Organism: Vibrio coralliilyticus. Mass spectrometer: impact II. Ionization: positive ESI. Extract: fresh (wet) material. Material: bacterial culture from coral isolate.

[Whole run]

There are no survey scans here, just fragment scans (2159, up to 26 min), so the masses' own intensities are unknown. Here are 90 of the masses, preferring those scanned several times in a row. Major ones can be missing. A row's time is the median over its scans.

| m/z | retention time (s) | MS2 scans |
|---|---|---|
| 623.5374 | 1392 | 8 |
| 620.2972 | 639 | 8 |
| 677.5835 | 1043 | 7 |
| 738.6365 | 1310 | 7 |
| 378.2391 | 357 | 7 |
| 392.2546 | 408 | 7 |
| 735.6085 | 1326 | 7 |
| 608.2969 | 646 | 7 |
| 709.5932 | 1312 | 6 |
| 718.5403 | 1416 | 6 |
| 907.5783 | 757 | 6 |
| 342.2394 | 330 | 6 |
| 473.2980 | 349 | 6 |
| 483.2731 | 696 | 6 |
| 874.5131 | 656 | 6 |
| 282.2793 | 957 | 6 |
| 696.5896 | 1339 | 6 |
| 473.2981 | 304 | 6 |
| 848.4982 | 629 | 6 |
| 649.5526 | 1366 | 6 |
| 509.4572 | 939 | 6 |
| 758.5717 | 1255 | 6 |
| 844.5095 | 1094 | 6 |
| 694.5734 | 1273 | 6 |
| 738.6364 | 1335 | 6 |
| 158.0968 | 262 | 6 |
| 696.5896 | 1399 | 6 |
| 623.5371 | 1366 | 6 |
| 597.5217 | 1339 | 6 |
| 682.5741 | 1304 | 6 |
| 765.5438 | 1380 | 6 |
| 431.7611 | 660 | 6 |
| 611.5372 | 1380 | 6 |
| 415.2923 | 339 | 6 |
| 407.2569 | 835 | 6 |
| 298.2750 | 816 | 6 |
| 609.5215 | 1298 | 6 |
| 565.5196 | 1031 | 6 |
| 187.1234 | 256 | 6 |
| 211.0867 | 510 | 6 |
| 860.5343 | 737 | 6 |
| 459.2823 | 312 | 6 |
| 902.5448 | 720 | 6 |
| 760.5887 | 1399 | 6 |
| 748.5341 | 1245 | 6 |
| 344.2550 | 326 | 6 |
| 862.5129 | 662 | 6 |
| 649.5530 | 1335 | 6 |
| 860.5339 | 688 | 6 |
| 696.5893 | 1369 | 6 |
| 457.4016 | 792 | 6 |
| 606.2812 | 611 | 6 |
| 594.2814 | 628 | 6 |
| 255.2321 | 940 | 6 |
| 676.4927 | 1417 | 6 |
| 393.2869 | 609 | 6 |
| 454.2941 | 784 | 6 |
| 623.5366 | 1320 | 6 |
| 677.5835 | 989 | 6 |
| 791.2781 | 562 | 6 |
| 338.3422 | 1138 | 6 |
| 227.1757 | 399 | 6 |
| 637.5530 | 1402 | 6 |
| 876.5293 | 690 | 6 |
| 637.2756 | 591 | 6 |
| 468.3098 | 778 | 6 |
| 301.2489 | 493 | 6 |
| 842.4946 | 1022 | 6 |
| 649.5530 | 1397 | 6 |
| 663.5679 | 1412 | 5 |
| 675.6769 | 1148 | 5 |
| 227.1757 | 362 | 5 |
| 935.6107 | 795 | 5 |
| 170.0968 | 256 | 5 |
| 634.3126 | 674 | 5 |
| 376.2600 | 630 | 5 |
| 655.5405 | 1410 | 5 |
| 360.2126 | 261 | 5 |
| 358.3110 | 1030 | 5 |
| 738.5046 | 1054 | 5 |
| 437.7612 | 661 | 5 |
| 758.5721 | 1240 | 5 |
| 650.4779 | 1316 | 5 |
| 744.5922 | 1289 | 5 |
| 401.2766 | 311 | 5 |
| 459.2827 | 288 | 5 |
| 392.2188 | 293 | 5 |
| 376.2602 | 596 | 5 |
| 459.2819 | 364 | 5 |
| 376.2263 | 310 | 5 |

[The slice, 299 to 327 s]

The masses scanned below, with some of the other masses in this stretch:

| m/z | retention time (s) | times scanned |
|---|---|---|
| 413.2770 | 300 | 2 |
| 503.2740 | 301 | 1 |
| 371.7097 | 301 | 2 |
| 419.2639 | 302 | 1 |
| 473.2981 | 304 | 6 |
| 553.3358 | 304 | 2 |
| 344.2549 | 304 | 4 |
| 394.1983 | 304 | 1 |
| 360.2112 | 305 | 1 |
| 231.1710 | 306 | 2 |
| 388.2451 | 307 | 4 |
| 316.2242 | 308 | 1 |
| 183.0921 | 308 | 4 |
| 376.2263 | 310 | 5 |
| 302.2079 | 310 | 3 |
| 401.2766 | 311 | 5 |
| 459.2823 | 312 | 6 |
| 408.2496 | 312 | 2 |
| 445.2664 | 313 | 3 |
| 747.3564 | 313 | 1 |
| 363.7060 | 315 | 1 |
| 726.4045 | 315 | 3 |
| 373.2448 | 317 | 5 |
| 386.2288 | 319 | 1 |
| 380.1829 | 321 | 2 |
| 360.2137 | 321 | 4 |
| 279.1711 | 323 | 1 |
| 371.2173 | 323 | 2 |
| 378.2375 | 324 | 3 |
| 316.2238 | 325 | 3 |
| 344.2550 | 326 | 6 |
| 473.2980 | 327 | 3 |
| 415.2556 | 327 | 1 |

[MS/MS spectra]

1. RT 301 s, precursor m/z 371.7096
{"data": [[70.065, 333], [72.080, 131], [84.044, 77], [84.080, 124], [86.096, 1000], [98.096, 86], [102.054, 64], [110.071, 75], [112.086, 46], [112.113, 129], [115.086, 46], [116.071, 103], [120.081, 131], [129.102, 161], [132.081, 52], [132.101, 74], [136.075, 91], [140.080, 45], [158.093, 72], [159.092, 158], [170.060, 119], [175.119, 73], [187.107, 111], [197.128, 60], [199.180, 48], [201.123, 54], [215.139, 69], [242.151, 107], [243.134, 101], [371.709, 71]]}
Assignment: Low-mass fragments fit 159.092 C10H11N2+, 132.081 C9H10N+, 129.102 C6H13N2O+, 120.081 C8H10N+, 116.071 C5H10NO2+, 112.113 C7H14N+, 110.071 C5H8N3+, 102.054 C4H8NO2+, 98.096 C6H12N+, 86.096 C5H12N+, 84.080 C5H10N+, 84.044 C4H6NO+, 72.080 C4H10N+, 70.065 C4H8N+.

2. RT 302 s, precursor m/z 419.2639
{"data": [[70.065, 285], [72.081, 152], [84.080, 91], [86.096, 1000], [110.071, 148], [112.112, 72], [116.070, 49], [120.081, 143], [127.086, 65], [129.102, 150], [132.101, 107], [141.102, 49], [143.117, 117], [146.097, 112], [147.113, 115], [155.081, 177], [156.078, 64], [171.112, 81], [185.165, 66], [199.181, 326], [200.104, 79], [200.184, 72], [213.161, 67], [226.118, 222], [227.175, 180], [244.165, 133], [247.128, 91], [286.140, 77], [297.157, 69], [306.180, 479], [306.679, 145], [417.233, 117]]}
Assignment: Low-mass fragments fit 147.113 C6H15N2O2+, 146.097 C10H12N+, 120.081 C8H10N+, 112.112 C7H14N+, 86.096 C5H12N+, 84.080 C5H10N+, 72.081 C4H10N+, 70.065 C4H8N+.

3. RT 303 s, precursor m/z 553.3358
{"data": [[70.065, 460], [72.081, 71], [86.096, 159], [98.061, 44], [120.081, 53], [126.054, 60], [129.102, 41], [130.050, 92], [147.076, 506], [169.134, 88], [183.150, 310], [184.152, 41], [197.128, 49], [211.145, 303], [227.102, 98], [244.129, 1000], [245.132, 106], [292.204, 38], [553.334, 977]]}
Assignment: Tentatively CC(C)CC(N)C(=O)N1CCCC1C(=O)NC(C(=O)N1CCCC1C(=O)NC(CCC(N)=O)C(=O)O)C(C)C or a related isomer (C26H44N6O7, [M+H]+).
Annotated peaks:
m/z 553.334 C26H45N6O7+ (precursor)
m/z 244.129 C10H18N3O4+
m/z 211.145 C11H19N2O2+
m/z 197.128 C10H17N2O2+
m/z 183.150 C10H19N2O+
m/z 169.134 C9H17N2O+
m/z 147.076 C5H11N2O3+
m/z 130.050 C5H8NO3+
m/z 129.102 C6H13N2O+
m/z 126.054 C6H8NO2+
m/z 120.081 C8H10N+
m/z 98.061 C5H8NO+
m/z 86.096 C5H12N+
m/z 72.081 C4H10N+
m/z 70.065 C4H8N+

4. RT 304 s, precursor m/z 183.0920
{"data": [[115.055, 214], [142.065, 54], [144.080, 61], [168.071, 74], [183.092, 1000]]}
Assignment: Tentatively Harman, Cc1nccc2c1[nH]c1ccccc12 (C12H10N2, [M+H]+).
Annotated peaks:
m/z 183.092 C12H11N2+ (precursor)
m/z 144.080 C10H10N+ (C2HN lost)
m/z 142.065 C10H8N+ (C2H3N lost)
m/z 115.055 C9H7+ (C3H4N2 lost)
Structure candidates for C12H10N2 [M+H]+, most likely first:
Harman, Cc1nccc2c1[nH]c1ccccc12, p=0.58
not listed, p=0.42

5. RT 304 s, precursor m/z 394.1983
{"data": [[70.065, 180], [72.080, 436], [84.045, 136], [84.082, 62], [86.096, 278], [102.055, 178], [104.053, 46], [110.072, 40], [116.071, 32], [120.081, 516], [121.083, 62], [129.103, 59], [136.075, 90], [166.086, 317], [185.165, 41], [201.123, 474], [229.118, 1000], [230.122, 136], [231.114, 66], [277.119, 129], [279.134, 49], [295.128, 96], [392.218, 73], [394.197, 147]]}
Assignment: Tentatively Val-Glu-Phe, CC(C)C(N)C(=O)NC(CCC(=O)O)C(=O)NC(Cc1ccccc1)C(=O)O or a related isomer (C19H27N3O6, [M+H]+).
Annotated peaks:
m/z 394.197 C19H28N3O6+ (precursor)
m/z 295.128 C14H19N2O5+ (C5H9NO lost)
m/z 279.134 C14H19N2O4+ (C5H9NO2 lost)
m/z 277.119 C14H17N2O4+ (C5H11NO2 lost)
m/z 229.118 C10H17N2O4+ (C9H11NO2 lost)
m/z 201.123 C9H17N2O3+ (C10H11NO3 lost)
m/z 185.165 C10H21N2O+
m/z 166.086 C9H12NO2+
m/z 136.075 C8H10NO+
m/z 129.103 C6H13N2O+
m/z 120.081 C8H10N+
m/z 110.072 C5H8N3+
m/z 102.055 C4H8NO2+
m/z 86.096 C5H12N+
m/z 84.082 C5H10N+
m/z 84.045 C4H6NO+
m/z 72.080 C4H10N+
m/z 70.065 C4H8N+

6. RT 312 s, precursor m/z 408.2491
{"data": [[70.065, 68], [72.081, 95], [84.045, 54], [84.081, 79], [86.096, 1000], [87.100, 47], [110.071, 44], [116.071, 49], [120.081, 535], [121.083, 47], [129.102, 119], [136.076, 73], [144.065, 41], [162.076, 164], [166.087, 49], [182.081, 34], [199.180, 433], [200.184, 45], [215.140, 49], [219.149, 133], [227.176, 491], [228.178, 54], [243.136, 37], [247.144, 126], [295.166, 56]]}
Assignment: Tentatively Leu-Ile-Tyr, CCC(C)C(NC(=O)C(N)CC(C)C)C(=O)NC(Cc1ccc(O)cc1)C(=O)O or a related isomer (C21H33N3O5, [M+H]+).
Annotated peaks:
m/z 295.166 C15H23N2O4+ (C6H11NO lost)
m/z 247.144 C14H19N2O2+ (C7H15NO3 lost)
m/z 227.176 C12H23N2O2+ (C9H11NO3 lost)
m/z 219.149 C13H19N2O+ (C8H15NO4 lost)
m/z 215.140 C10H19N2O3+ (C11H15NO2 lost)
m/z 199.180 C11H23N2O+
m/z 166.087 C9H12NO2+
m/z 162.076 C6H12NO4+
m/z 144.065 C6H10NO3+
m/z 136.076 C8H10NO+
m/z 129.102 C6H13N2O+
m/z 120.081 C8H10N+
m/z 116.071 C5H10NO2+
m/z 110.071 C5H8N3+
m/z 86.096 C5H12N+
m/z 84.081 C5H10N+
m/z 84.045 C4H6NO+
m/z 72.081 C4H10N+
m/z 70.065 C4H8N+
Structure candidates for C21H33N3O5 [M+H]+, most likely first:
Leu-Ile-Tyr, CCC(C)C(NC(=O)C(N)CC(C)C)C(=O)NC(Cc1ccc(O)cc1)C(=O)O, p=0.05
Leu-Leu-Tyr, CC(C)CC(N)C(=O)NC(CC(C)C)C(=O)NC(Cc1ccc(O)cc1)C(=O)O, p=0.05
Ile-Ile-Tyr, CCC(C)C(N)C(=O)NC(C(=O)NC(Cc1ccc(O)cc1)C(=O)O)C(C)CC, p=0.03
Ile-Leu-Tyr, CCC(C)C(N)C(=O)NC(CC(C)C)C(=O)NC(Cc1ccc(O)cc1)C(=O)O, p=0.03
not listed, p=0.84

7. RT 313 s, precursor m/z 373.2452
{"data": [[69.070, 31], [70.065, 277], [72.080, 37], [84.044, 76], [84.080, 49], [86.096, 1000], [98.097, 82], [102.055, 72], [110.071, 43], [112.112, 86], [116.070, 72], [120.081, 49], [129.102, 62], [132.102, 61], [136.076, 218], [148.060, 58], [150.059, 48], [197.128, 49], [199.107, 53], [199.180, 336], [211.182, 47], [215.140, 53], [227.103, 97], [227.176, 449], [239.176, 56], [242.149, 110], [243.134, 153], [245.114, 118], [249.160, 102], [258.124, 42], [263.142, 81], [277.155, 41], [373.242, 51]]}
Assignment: Best ion formula, uncertain: C17H33N4O5+.
Annotated peaks:
m/z 373.242 C17H33N4O5+ (precursor)
m/z 277.155 C15H21N2O3+
m/z 249.160 C14H21N2O2+
m/z 245.114 C10H17N2O5+ (C7H16N2 lost)
m/z 243.134 C11H19N2O4+ (C6H14N2O lost)
m/z 242.149 C11H20N3O3+ (C6H13NO2 lost)
m/z 239.176 C13H23N2O2+ (C4H10N2O3 lost)
m/z 227.176 C12H23N2O2+ (C5H10N2O3 lost)
m/z 227.103 C10H15N2O4+ (C7H18N2O lost)
m/z 215.140 C10H19N2O3+ (C7H14N2O2 lost)
m/z 199.180 C11H23N2O+ (C6H10N2O4 lost)
m/z 199.107 C9H15N2O3+ (C8H18N2O2 lost)
m/z 197.128 C10H17N2O2+ (C7H16N2O3 lost)
m/z 148.060 C5H10NO4+
m/z 136.076 C8H10NO+
m/z 132.102 C6H14NO2+
m/z 129.102 C6H13N2O+
m/z 120.081 C8H10N+
m/z 116.070 C5H10NO2+
m/z 112.112 C7H14N+
m/z 110.071 C5H8N3+
m/z 102.055 C4H8NO2+
m/z 98.097 C6H12N+
m/z 86.096 C5H12N+
m/z 84.080 C5H10N+
m/z 84.044 C4H6NO+
m/z 70.065 C4H8N+
Structure candidates for C17H32N4O5 [M+H]+, most likely first:
Ile-Ile-Gln, CCC(C)C(N)C(=O)NC(C(=O)NC(CCC(N)=O)C(=O)O)C(C)CC, p=0.16
Leu-Leu-Gln, CC(C)CC(N)C(=O)NC(CC(C)C)C(=O)NC(CCC(N)=O)C(=O)O, p=0.06
Ile-Leu-Gln, CCC(C)C(N)C(=O)NC(CC(C)C)C(=O)NC(CCC(N)=O)C(=O)O, p=0.06
Leu-Ile-Gln, CCC(C)C(NC(=O)C(N)CC(C)C)C(=O)NC(CCC(N)=O)C(=O)O, p=0.04
not listed, p=0.68

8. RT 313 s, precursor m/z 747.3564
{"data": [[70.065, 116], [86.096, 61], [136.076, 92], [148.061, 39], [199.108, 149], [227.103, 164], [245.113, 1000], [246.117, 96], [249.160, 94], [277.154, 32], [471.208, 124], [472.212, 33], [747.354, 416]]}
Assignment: Low-mass fragments fit 136.076 C8H10NO+, 86.096 C5H12N+, 70.065 C4H8N+.

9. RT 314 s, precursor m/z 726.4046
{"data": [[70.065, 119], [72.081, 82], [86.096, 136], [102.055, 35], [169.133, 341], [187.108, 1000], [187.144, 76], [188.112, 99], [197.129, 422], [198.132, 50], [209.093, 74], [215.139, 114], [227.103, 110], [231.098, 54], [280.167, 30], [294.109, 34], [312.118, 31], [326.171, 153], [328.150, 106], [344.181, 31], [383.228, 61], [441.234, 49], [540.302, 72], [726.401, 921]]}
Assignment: Likely formula C33H55N7O11 ([M+H]+, ion C33H56N7O11+). Class: Polypeptides.
Annotated peaks:
m/z 726.401 C33H56N7O11+ (precursor)
m/z 540.302 C25H42N5O8+ (C8H14N2O3 lost)
m/z 215.139 C10H19N2O3+
m/z 209.093 C10H13N2O3+
m/z 197.129 C10H17N2O2+
m/z 187.144 C9H19N2O2+
m/z 187.108 C8H15N2O3+
m/z 169.133 C9H17N2O+
m/z 86.096 C5H12N+
m/z 72.081 C4H10N+
m/z 70.065 C4H8N+

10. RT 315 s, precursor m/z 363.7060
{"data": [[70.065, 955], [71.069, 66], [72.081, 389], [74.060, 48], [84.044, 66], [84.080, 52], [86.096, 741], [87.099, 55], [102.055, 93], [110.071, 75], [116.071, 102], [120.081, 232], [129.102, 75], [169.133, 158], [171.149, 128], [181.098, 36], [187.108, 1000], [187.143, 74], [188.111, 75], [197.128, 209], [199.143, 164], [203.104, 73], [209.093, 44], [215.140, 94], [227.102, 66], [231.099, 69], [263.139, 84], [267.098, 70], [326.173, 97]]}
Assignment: Low-mass fragments fit 120.081 C8H10N+, 116.071 C5H10NO2+, 110.071 C5H8N3+, 102.055 C4H8NO2+, 86.096 C5H12N+, 84.080 C5H10N+, 84.044 C4H6NO+, 72.081 C4H10N+, 70.065 C4H8N+.

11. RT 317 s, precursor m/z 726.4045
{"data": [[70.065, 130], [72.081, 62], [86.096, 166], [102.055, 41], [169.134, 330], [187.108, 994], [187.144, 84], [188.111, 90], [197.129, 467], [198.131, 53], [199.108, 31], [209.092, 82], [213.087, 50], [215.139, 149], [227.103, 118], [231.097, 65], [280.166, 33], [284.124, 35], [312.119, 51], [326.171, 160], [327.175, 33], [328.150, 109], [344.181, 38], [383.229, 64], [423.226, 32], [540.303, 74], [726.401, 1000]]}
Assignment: Likely formula C33H55N7O11 ([M+H]+, ion C33H56N7O11+). Class: Polypeptides.
Annotated peaks:
m/z 726.401 C33H56N7O11+ (precursor)
m/z 231.097 C9H15N2O5+
m/z 215.139 C10H19N2O3+
m/z 209.092 C10H13N2O3+
m/z 197.129 C10H17N2O2+
m/z 187.144 C9H19N2O2+
m/z 187.108 C8H15N2O3+
m/z 169.134 C9H17N2O+
m/z 102.055 C4H8NO2+
m/z 86.096 C5H12N+
m/z 72.081 C4H10N+
m/z 70.065 C4H8N+

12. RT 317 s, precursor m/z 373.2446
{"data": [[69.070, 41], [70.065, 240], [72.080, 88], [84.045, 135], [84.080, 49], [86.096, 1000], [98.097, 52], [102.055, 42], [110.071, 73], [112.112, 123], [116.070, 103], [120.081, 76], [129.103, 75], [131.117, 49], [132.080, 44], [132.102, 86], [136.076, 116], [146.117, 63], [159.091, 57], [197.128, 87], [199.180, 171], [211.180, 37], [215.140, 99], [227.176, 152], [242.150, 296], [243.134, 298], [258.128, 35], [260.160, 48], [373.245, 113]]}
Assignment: Likely formula C17H32N4O5 ([M+H]+, ion C17H33N4O5+).
Annotated peaks:
m/z 373.245 C17H33N4O5+ (precursor)
m/z 260.160 C11H22N3O4+ (C6H11NO lost)
m/z 243.134 C11H19N2O4+ (C6H14N2O lost)
m/z 242.150 C11H20N3O3+ (C6H13NO2 lost)
m/z 227.176 C12H23N2O2+ (C5H10N2O3 lost)
m/z 215.140 C10H19N2O3+ (C7H14N2O2 lost)
m/z 199.180 C11H23N2O+ (C6H10N2O4 lost)
m/z 197.128 C10H17N2O2+ (C7H16N2O3 lost)
m/z 159.091 C10H11N2+
m/z 146.117 C7H16NO2+
m/z 136.076 C8H10NO+
m/z 132.102 C6H14NO2+
m/z 132.080 C9H10N+
m/z 131.117 C6H15N2O+
m/z 129.103 C6H13N2O+
m/z 120.081 C8H10N+
m/z 116.070 C5H10NO2+
m/z 112.112 C7H14N+
m/z 110.071 C5H8N3+
m/z 102.055 C4H8NO2+
m/z 98.097 C6H12N+
m/z 86.096 C5H12N+
m/z 84.080 C5H10N+
m/z 84.045 C4H6NO+
m/z 72.080 C4H10N+
m/z 70.065 C4H8N+
m/z 69.070 C5H9+

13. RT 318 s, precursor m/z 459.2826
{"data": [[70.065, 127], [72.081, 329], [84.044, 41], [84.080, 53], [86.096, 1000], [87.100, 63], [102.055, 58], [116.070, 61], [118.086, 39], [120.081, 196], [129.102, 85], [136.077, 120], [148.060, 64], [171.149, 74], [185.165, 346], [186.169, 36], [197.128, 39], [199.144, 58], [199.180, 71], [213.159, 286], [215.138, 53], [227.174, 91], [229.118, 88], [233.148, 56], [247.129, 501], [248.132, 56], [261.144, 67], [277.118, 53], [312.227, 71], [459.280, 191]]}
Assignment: Likely formula C21H38N4O7 ([M+H]+, ion C21H39N4O7+).
Annotated peaks:
m/z 459.280 C21H39N4O7+ (precursor)
m/z 312.227 C16H30N3O3+ (C5H9NO4 lost)
m/z 261.144 C11H21N2O5+ (C10H18N2O2 lost)
m/z 247.129 C10H19N2O5+
m/z 233.148 C10H21N2O4+
m/z 229.118 C10H17N2O4+
m/z 227.174 C12H23N2O2+
m/z 215.138 C10H19N2O3+
m/z 213.159 C11H21N2O2+
m/z 199.180 C11H23N2O+
m/z 199.144 C10H19N2O2+
m/z 185.165 C10H21N2O+
m/z 171.149 C9H19N2O+
m/z 148.060 C5H10NO4+
m/z 136.077 C8H10NO+
m/z 129.102 C6H13N2O+
m/z 120.081 C8H10N+
m/z 116.070 C5H10NO2+
m/z 102.055 C4H8NO2+
m/z 86.096 C5H12N+
m/z 84.080 C5H10N+
m/z 84.044 C4H6NO+
m/z 72.081 C4H10N+
m/z 70.065 C4H8N+

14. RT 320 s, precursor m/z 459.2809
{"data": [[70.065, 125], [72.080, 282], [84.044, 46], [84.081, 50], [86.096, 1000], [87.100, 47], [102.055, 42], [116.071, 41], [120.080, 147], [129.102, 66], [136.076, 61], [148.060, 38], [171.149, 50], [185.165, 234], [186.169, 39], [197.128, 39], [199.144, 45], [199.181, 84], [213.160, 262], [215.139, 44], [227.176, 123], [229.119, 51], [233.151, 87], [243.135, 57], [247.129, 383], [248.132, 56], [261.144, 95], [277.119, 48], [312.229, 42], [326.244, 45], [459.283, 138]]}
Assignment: Likely formula C21H38N4O7 ([M+H]+, ion C21H39N4O7+).
Annotated peaks:
m/z 459.283 C21H39N4O7+ (precursor)
m/z 326.244 C17H32N3O3+ (C4H7NO4 lost)
m/z 312.229 C16H30N3O3+ (C5H9NO4 lost)
m/z 261.144 C11H21N2O5+ (C10H18N2O2 lost)
m/z 247.129 C10H19N2O5+
m/z 243.135 C11H19N2O4+
m/z 233.151 C10H21N2O4+
m/z 229.119 C10H17N2O4+
m/z 227.176 C12H23N2O2+
m/z 215.139 C10H19N2O3+
m/z 213.160 C11H21N2O2+
m/z 199.181 C11H23N2O+
m/z 199.144 C10H19N2O2+
m/z 185.165 C10H21N2O+
m/z 171.149 C9H19N2O+
m/z 136.076 C8H10NO+
m/z 129.102 C6H13N2O+
m/z 120.080 C8H10N+
m/z 116.071 C5H10NO2+
m/z 102.055 C4H8NO2+
m/z 86.096 C5H12N+
m/z 84.081 C5H10N+
m/z 84.044 C4H6NO+
m/z 72.080 C4H10N+
m/z 70.065 C4H8N+

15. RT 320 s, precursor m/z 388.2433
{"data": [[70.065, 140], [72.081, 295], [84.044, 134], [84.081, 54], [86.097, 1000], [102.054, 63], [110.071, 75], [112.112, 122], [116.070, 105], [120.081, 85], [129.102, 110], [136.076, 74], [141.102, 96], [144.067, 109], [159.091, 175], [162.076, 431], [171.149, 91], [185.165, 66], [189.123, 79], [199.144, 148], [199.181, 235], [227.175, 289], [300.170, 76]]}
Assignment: Likely formula C18H33N3O6 ([M+H]+, ion C18H34N3O6+).
Annotated peaks:
m/z 300.170 C17H22N3O2+
m/z 227.175 C12H23N2O2+ (C6H11NO4 lost)
m/z 199.181 C11H23N2O+ (C7H11NO5 lost)
m/z 199.144 C10H19N2O2+ (C8H15NO4 lost)
m/z 189.123 C8H17N2O3+ (C10H17NO3 lost)
m/z 185.165 C10H21N2O+
m/z 171.149 C9H19N2O+
m/z 162.076 C6H12NO4+
m/z 159.091 C10H11N2+
m/z 144.067 C9H8N2+•
m/z 141.102 C7H13N2O+
m/z 136.076 C8H10NO+
m/z 129.102 C6H13N2O+
m/z 120.081 C8H10N+
m/z 116.070 C5H10NO2+
m/z 112.112 C7H14N+
m/z 110.071 C5H8N3+
m/z 102.054 C4H8NO2+
m/z 86.097 C5H12N+
m/z 84.081 C5H10N+
m/z 84.044 C4H6NO+
m/z 72.081 C4H10N+
m/z 70.065 C4H8N+

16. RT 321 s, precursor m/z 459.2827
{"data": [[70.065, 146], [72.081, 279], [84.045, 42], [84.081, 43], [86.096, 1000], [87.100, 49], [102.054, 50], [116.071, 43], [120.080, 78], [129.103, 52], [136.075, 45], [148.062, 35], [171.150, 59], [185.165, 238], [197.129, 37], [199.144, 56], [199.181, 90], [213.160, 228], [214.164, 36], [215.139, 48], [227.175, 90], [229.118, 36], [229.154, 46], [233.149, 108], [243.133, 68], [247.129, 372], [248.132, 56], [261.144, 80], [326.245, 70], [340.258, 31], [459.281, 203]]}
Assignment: Likely formula C21H38N4O7 ([M+H]+, ion C21H39N4O7+).
Annotated peaks:
m/z 459.281 C21H39N4O7+ (precursor)
m/z 261.144 C11H21N2O5+ (C10H18N2O2 lost)
m/z 247.129 C10H19N2O5+
m/z 243.133 C11H19N2O4+
m/z 233.149 C10H21N2O4+
m/z 229.154 C11H21N2O3+
m/z 227.175 C12H23N2O2+
m/z 215.139 C10H19N2O3+
m/z 213.160 C11H21N2O2+
m/z 199.181 C11H23N2O+
m/z 199.144 C10H19N2O2+
m/z 185.165 C10H21N2O+
m/z 129.103 C6H13N2O+
m/z 120.080 C8H10N+
m/z 116.071 C5H10NO2+
m/z 102.054 C4H8NO2+
m/z 86.096 C5H12N+
m/z 84.081 C5H10N+
m/z 84.045 C4H6NO+
m/z 72.081 C4H10N+
m/z 70.065 C4H8N+

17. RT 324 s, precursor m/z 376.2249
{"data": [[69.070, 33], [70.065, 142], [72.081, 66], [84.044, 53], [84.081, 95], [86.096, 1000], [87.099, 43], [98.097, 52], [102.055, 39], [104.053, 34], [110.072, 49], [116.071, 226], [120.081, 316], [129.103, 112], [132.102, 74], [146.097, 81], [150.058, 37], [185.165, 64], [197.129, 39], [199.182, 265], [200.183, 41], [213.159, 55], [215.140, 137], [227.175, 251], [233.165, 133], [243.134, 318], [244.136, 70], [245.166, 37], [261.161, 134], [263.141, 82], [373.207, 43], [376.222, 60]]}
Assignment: Tentatively Leu-Ile-Met, CCC(C)C(NC(=O)C(N)CC(C)C)C(=O)NC(CCSC)C(=O)O or a related isomer (C17H33N3O4S, [M+H]+).
Annotated peaks:
m/z 376.222 C17H34N3O4S+ (precursor)
m/z 263.141 C11H23N2O3S+ (C6H11NO lost)
m/z 261.161 C15H21N2O2+
m/z 243.134 C11H19N2O4+ (C6H15NS lost)
m/z 233.165 C14H21N2O+
m/z 227.175 C12H23N2O2+ (C5H11NO2S lost)
m/z 215.140 C10H19N2O3+ (C7H15NOS lost)
m/z 213.159 C11H21N2O2+ (C6H13NO2S lost)
m/z 199.182 C11H23N2O+ (C6H11NO3S lost)
m/z 185.165 C10H21N2O+ (C7H13NO3S lost)
m/z 146.097 C10H12N+
m/z 132.102 C6H14NO2+
m/z 129.103 C6H13N2O+
m/z 120.081 C8H10N+
m/z 116.071 C5H10NO2+
m/z 110.072 C5H8N3+
m/z 98.097 C6H12N+
m/z 86.096 C5H12N+
m/z 84.081 C5H10N+
m/z 84.044 C4H6NO+
m/z 72.081 C4H10N+
m/z 70.065 C4H8N+

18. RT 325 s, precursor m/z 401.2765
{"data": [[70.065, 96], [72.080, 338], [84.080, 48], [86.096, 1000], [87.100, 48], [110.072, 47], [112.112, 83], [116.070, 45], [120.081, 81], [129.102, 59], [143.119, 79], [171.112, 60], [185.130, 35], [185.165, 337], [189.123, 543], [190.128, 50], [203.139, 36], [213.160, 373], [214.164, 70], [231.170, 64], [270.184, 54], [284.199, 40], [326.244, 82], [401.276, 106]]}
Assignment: Likely formula C19H36N4O5 ([M+H]+, ion C19H37N4O5+).
Annotated peaks:
m/z 401.276 C19H37N4O5+ (precursor)
m/z 326.244 C17H32N3O3+ (C2H5NO2 lost)
m/z 231.170 C11H23N2O3+ (C8H14N2O2 lost)
m/z 213.160 C11H21N2O2+ (C8H16N2O3 lost)
m/z 189.123 C8H17N2O3+
m/z 185.165 C10H21N2O+
m/z 171.112 C8H15N2O2+
m/z 143.119 C7H15N2O+
m/z 129.102 C6H13N2O+
m/z 120.081 C8H10N+
m/z 116.070 C5H10NO2+
m/z 112.112 C7H14N+
m/z 110.072 C5H8N3+
m/z 86.096 C5H12N+
m/z 84.080 C5H10N+
m/z 72.080 C4H10N+
m/z 70.065 C4H8N+

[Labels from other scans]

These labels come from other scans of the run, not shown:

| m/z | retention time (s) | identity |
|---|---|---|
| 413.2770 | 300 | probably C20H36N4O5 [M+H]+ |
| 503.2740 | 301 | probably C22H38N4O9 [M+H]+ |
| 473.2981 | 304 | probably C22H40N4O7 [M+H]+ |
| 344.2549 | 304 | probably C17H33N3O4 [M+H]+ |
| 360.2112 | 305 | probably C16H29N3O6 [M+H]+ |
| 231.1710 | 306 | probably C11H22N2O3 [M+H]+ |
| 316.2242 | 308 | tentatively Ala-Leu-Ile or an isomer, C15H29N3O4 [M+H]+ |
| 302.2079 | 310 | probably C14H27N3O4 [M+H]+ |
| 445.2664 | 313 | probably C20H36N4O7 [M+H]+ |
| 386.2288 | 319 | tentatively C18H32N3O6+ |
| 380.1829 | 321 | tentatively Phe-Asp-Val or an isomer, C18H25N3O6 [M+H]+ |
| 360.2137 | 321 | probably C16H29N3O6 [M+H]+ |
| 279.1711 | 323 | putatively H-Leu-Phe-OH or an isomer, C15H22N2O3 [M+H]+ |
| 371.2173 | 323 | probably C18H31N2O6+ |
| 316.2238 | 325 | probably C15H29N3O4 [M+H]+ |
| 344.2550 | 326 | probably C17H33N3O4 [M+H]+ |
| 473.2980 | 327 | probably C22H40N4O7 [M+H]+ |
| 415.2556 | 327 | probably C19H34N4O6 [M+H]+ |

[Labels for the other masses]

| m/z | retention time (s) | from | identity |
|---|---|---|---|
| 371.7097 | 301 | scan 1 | unlabelled |
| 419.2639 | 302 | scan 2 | unlabelled |
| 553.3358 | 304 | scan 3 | tentatively CC(C)CC(N)C(=O)N1CCCC1C(=O)NC(C(=O)N1CCCC1C(=O)NC(CCC(N)=O)C(=O)O)C(C)C or an isomer, C26H44N6O7 [M+H]+ |
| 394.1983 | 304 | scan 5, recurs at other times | tentatively Val-Glu-Phe or an isomer, C19H27N3O6 [M+H]+ (perhaps background, or a peak's tail) |
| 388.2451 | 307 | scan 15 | probably C18H33N3O6 [M+H]+ |
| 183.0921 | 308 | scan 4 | tentatively Harman, C12H10N2 [M+H]+ |
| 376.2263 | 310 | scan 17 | tentatively Leu-Ile-Met or an isomer, C17H33N3O4S [M+H]+ |
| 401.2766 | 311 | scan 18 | probably C19H36N4O5 [M+H]+ |
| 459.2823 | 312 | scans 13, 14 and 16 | probably C21H38N4O7 [M+H]+ |
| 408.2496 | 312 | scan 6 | tentatively Leu-Ile-Tyr or an isomer, C21H33N3O5 [M+H]+ |
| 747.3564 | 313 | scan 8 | unlabelled |
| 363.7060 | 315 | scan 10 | unlabelled |
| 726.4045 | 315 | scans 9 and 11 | probably C33H55N7O11 [M+H]+ |
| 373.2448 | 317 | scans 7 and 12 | probably C17H32N4O5 [M+H]+ |
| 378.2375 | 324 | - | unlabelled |